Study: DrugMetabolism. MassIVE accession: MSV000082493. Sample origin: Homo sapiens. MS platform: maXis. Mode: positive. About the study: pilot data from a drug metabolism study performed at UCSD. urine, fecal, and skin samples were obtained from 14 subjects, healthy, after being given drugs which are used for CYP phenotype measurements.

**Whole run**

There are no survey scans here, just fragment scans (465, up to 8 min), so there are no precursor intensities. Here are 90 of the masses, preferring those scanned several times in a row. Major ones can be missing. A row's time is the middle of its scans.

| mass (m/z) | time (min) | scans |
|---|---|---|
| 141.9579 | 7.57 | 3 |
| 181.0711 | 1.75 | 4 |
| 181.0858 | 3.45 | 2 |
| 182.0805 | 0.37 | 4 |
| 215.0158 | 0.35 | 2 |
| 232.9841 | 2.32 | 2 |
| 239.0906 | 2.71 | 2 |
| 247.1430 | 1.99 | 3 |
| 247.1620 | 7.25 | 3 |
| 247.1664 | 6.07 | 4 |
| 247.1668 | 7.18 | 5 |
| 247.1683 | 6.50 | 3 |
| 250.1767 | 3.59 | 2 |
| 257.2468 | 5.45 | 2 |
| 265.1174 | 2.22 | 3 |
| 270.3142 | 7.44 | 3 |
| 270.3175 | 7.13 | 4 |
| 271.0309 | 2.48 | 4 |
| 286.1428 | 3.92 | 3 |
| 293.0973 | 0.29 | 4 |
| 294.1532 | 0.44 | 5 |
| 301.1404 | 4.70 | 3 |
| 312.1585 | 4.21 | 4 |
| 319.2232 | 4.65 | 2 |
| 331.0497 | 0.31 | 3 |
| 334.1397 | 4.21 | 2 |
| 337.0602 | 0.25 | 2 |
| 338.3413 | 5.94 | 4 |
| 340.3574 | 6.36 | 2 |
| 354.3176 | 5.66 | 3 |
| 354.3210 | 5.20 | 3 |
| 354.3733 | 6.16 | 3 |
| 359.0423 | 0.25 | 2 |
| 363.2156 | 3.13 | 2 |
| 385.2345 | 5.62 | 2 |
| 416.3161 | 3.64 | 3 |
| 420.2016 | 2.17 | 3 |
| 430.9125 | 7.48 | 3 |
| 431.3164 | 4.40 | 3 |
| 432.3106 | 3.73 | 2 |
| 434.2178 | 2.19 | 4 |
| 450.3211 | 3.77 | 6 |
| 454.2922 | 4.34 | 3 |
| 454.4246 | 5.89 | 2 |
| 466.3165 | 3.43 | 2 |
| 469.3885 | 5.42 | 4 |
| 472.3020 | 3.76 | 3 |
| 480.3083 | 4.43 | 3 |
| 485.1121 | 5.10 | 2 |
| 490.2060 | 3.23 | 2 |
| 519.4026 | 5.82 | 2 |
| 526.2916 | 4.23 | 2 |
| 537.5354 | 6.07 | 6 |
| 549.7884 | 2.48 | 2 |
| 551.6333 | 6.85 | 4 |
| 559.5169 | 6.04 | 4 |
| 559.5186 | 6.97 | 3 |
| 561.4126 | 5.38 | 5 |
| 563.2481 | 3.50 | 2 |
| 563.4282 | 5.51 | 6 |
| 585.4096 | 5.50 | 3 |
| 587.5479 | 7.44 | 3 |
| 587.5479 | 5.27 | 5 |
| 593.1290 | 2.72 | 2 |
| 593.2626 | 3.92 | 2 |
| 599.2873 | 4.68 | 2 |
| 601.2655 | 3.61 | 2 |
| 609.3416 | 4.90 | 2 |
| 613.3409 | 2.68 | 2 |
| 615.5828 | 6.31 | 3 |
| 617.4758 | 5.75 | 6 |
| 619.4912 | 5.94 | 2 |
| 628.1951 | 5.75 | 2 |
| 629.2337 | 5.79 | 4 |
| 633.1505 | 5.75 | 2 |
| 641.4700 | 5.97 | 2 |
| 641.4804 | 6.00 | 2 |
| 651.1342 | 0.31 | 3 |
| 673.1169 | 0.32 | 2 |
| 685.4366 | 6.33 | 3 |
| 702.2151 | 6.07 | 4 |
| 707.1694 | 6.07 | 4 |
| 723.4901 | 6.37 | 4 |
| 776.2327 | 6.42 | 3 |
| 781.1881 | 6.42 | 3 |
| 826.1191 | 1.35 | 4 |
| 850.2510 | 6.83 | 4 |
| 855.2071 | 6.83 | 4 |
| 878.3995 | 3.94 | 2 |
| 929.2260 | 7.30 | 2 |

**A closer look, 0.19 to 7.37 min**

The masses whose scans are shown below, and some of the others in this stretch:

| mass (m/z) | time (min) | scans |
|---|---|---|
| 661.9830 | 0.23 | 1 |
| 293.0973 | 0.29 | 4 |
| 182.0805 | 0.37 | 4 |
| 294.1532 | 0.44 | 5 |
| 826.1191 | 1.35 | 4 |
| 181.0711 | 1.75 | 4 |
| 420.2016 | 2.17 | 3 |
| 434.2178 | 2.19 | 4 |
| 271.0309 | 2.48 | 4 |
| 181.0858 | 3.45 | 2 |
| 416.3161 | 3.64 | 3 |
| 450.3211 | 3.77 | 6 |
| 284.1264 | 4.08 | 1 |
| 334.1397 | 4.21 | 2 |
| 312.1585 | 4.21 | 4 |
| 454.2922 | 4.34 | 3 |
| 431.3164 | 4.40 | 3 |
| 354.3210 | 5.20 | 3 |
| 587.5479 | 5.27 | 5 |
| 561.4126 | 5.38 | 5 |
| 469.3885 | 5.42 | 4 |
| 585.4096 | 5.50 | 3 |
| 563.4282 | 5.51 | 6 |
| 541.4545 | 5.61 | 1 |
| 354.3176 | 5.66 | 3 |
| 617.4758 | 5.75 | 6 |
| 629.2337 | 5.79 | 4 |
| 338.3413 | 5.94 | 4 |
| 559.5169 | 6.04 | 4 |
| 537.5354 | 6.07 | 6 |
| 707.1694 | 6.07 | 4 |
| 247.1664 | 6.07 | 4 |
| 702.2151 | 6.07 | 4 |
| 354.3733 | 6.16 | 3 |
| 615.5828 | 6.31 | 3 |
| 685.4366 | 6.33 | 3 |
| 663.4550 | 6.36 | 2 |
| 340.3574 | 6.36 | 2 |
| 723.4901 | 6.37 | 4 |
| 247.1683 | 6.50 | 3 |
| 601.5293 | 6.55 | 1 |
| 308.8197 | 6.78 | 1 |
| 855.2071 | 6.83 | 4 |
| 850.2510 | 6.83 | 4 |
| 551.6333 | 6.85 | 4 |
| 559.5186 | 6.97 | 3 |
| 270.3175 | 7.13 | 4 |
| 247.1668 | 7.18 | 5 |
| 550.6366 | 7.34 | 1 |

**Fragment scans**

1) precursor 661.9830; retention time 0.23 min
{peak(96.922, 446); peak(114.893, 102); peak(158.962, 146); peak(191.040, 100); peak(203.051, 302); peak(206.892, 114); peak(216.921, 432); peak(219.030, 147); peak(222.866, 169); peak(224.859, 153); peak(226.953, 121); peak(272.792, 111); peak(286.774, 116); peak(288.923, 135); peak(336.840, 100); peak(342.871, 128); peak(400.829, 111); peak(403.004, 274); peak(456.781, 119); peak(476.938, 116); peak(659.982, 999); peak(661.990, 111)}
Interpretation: Reads as inorganic or metal-containing ion.

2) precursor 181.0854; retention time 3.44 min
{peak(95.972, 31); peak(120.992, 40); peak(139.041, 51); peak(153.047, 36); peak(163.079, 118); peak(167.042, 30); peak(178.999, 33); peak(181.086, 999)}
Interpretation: Ion C10H13O3+, likely [M+H]+ of C10H12O3; structure open.

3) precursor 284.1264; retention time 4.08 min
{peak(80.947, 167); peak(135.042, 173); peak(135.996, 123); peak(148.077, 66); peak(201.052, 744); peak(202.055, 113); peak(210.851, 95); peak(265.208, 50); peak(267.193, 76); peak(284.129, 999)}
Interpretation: Candidate ion formulas, none certain: C9H22N3O5S+, score 0.09. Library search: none.

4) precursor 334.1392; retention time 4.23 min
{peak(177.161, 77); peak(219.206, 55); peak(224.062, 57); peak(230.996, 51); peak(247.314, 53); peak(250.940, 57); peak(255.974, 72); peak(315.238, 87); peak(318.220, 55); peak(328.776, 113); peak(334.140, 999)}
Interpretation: Ion formula probably C19H21NNaO3+. This ion alone may not settle the call.

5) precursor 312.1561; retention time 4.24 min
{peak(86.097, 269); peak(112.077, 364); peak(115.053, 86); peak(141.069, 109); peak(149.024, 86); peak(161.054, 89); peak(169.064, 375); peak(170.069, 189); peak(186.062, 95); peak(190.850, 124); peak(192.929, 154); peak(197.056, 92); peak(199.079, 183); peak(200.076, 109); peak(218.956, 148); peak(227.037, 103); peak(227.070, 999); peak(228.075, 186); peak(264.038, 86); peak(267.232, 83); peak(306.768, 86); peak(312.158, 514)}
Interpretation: Low-mass fragments fit 141.069 C11H9+, 115.053 C9H7+. Formula: undetermined. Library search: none.

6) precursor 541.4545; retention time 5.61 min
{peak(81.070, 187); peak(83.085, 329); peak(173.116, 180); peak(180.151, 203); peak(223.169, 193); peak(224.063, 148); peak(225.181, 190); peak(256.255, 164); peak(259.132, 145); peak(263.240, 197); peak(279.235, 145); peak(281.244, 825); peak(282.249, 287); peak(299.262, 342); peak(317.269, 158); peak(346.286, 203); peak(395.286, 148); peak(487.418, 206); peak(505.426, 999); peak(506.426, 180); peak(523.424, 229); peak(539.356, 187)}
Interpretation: Low-mass fragments fit 173.116 C9H17O3+, 83.085 C6H11+, 81.070 C6H9+. Formula: undetermined. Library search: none.

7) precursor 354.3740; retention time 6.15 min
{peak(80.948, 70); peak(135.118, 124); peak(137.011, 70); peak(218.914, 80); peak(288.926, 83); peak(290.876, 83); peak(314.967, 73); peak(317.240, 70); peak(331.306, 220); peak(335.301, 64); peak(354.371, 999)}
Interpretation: Ion formula probably C23H48NO+. This scan alone may not settle the call.

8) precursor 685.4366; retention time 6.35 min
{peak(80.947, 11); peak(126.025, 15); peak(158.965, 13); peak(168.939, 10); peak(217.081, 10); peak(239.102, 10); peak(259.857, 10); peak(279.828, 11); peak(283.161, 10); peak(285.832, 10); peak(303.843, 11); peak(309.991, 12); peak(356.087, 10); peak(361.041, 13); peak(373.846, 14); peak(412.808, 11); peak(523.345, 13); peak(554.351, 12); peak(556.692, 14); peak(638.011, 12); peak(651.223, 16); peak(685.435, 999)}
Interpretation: Ion formula probably C42H63NaO4P+. This ion alone may not settle the call.

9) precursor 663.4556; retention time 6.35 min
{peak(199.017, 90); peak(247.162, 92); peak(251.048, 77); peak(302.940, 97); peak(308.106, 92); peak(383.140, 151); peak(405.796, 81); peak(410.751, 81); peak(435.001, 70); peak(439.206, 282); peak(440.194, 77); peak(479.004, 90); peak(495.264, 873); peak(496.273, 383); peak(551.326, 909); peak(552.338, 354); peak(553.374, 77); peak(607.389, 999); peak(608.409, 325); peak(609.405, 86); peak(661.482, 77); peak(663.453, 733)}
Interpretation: Formula C42H63O4P, ion [M+H]+. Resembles Tris(2,4-di-tert-butylphenyl)phosphate (CC(C)(C)c1ccc(OP(=O)(Oc2ccc(C(C)(C)C)cc2C(C)(C)C)Oc2ccc(C(C)(C)C)cc2C(C)(C)C)c(C(C)(C)C)c1) but not peak for peak; possibly an isomer. Class: Organic acids and derivatives > Organic phosphoric acids and derivatives.
Peak formulas, by exact mass:
m/z 383.140 C22H24O4P+
m/z 495.264 C30H40O4P+ loss of C12H24
m/z 496.273 C30H41O4P+•
m/z 551.326 C34H48O4P+ loss of C8H16
m/z 607.389 C38H56O4P+ loss of C4H8
m/z 663.453 C42H64O4P+ precursor

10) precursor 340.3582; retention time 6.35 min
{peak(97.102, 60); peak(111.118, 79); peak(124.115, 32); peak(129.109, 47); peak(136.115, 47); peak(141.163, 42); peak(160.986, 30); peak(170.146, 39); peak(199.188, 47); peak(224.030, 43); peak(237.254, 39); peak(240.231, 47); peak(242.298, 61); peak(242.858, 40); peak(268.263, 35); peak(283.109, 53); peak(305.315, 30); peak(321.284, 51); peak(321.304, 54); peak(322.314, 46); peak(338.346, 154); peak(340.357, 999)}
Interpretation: Ion formula probably C22H46NO+. This scan alone may not settle the call.

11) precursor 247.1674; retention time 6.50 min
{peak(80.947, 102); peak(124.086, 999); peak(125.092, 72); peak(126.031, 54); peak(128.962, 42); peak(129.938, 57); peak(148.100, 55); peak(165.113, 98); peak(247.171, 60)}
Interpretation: Ion formula probably C16H23O2+. This scan alone may not settle the call. Some main peaks are unassigned, so the spectrum may be mixed.

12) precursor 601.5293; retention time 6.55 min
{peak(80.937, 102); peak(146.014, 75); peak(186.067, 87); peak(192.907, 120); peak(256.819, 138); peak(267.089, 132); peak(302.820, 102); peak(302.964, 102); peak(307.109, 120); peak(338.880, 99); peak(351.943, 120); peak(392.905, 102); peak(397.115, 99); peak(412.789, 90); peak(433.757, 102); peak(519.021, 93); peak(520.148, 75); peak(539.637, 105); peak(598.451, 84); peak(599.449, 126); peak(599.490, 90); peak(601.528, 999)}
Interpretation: Reads as inorganic or metal-containing ion.

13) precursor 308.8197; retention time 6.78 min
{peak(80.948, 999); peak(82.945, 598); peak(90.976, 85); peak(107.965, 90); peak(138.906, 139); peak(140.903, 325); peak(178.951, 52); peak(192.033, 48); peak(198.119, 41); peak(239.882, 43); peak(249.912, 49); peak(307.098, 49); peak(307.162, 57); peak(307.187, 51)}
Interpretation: Reads as inorganic or metal-containing ion.

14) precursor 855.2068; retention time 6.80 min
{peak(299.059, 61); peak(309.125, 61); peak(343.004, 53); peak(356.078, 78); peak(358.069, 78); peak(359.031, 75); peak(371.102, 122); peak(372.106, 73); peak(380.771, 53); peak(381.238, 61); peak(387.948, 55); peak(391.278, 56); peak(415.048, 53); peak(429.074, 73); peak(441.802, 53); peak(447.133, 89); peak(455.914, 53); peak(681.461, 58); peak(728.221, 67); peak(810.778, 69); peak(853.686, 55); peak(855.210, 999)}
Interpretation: Ion formula probably C42H40NaO18+.

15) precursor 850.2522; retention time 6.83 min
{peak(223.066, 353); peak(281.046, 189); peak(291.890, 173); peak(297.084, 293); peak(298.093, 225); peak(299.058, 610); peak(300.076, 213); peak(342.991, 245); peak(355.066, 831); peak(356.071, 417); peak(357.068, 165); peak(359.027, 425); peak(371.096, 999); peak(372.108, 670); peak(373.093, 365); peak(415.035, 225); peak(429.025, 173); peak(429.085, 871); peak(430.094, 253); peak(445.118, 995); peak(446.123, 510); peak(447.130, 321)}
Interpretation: Reads as siloxane background ion. This scan alone may not settle the call.

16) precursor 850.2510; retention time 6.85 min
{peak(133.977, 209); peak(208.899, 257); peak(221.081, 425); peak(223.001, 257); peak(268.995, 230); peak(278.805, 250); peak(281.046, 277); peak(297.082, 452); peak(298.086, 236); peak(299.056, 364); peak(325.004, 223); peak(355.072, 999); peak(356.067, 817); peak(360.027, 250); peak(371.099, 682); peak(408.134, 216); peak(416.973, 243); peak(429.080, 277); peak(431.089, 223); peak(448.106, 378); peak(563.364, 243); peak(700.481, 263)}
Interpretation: Reads as siloxane background ion. This scan alone may not settle the call.

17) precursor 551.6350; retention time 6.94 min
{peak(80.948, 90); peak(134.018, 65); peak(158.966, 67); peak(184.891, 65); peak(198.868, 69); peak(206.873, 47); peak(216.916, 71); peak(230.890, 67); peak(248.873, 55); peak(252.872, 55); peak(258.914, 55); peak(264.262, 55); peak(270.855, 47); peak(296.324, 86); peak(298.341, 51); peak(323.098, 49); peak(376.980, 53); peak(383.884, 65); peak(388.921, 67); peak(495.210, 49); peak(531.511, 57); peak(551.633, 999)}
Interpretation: Reads as inorganic or metal-containing ion.

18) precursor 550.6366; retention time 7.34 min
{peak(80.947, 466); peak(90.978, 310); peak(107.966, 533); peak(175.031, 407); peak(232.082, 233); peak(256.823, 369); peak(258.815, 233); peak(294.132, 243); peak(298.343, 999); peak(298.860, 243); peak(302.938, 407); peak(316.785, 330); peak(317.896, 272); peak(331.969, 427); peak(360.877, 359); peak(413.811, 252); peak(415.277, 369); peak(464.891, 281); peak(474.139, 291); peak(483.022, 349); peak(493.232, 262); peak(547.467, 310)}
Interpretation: Reads as inorganic or metal-containing ion.

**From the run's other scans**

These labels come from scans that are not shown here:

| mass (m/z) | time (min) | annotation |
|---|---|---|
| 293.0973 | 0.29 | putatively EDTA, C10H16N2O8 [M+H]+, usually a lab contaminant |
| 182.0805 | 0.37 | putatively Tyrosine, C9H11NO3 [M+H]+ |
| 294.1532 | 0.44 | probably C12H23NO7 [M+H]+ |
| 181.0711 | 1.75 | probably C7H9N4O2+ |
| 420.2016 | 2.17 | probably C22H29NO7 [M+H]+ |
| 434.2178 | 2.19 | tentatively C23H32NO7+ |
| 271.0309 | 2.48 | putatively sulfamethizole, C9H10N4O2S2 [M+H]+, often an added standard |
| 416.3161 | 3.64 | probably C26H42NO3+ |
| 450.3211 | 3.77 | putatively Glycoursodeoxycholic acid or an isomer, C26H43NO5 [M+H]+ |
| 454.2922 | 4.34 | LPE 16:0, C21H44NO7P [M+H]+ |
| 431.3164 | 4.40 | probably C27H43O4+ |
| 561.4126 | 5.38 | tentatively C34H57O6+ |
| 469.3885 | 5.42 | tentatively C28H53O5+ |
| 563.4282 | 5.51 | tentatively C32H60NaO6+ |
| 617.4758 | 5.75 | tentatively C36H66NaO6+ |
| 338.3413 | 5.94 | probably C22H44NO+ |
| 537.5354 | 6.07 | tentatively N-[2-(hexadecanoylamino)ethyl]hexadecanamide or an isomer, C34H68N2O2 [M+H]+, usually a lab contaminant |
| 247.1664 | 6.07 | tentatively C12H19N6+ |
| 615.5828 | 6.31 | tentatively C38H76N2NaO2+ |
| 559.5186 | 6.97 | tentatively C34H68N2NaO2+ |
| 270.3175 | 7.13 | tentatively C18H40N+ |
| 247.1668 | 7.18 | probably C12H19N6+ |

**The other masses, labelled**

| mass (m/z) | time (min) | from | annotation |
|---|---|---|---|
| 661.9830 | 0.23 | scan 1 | probably an inorganic or metal-containing ion |
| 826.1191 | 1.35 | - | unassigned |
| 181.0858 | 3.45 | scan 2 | probably C10H12O3 [M+H]+ |
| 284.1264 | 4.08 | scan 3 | unassigned |
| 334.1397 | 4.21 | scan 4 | tentatively C19H21NNaO3+ |
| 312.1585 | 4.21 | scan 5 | unassigned |
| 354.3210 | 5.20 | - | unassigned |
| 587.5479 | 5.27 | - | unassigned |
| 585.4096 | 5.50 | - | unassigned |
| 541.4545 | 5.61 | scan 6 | unassigned |
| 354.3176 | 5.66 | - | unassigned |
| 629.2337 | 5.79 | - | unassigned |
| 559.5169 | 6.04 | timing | probably [M+Na]+ of the molecule that gives 537.5354 (tentatively N-[2-(hexadecanoylamino)ethyl]hexadecanamide or an isomer), usually a lab contaminant |
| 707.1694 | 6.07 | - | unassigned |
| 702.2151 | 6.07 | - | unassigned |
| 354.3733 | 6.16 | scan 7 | tentatively C23H48NO+ |
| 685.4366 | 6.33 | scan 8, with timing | probably [M+Na]+ of the molecule that gives 663.4550 (tentatively Tris(2,4-di-tert-butylphenyl)phosphate or an isomer), usually a lab contaminant |
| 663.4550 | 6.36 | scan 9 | tentatively Tris(2,4-di-tert-butylphenyl)phosphate or an isomer, C42H63O4P [M+H]+, usually a lab contaminant |
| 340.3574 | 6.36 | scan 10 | tentatively C22H46NO+ |
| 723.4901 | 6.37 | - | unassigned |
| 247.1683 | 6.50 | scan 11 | tentatively C16H23O2+ (the spectrum may be mixed) |
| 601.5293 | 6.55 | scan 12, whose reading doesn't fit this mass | unassigned |
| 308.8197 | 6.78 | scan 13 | probably an inorganic or metal-containing ion |
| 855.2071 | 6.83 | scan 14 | tentatively C42H40NaO18+ |
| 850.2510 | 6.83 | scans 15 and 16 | probably a siloxane background ion |
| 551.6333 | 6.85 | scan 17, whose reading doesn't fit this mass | unassigned |
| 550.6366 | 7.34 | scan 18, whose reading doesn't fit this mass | unassigned |

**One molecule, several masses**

- At 6.07 min, 2 masses probably come from one molecule, tentatively N-[2-(hexadecanoylamino)ethyl]hexadecanamide or an isomer (C34H68N2O2), usually a lab contaminant: 537.5354 [M+H]+ and 559.5169 [M+Na]+.
- At 6.36 min, 2 masses probably come from one molecule, tentatively Tris(2,4-di-tert-butylphenyl)phosphate or an isomer (C42H63O4P), usually a lab contaminant: 663.4550 [M+H]+ and 685.4366 [M+Na]+.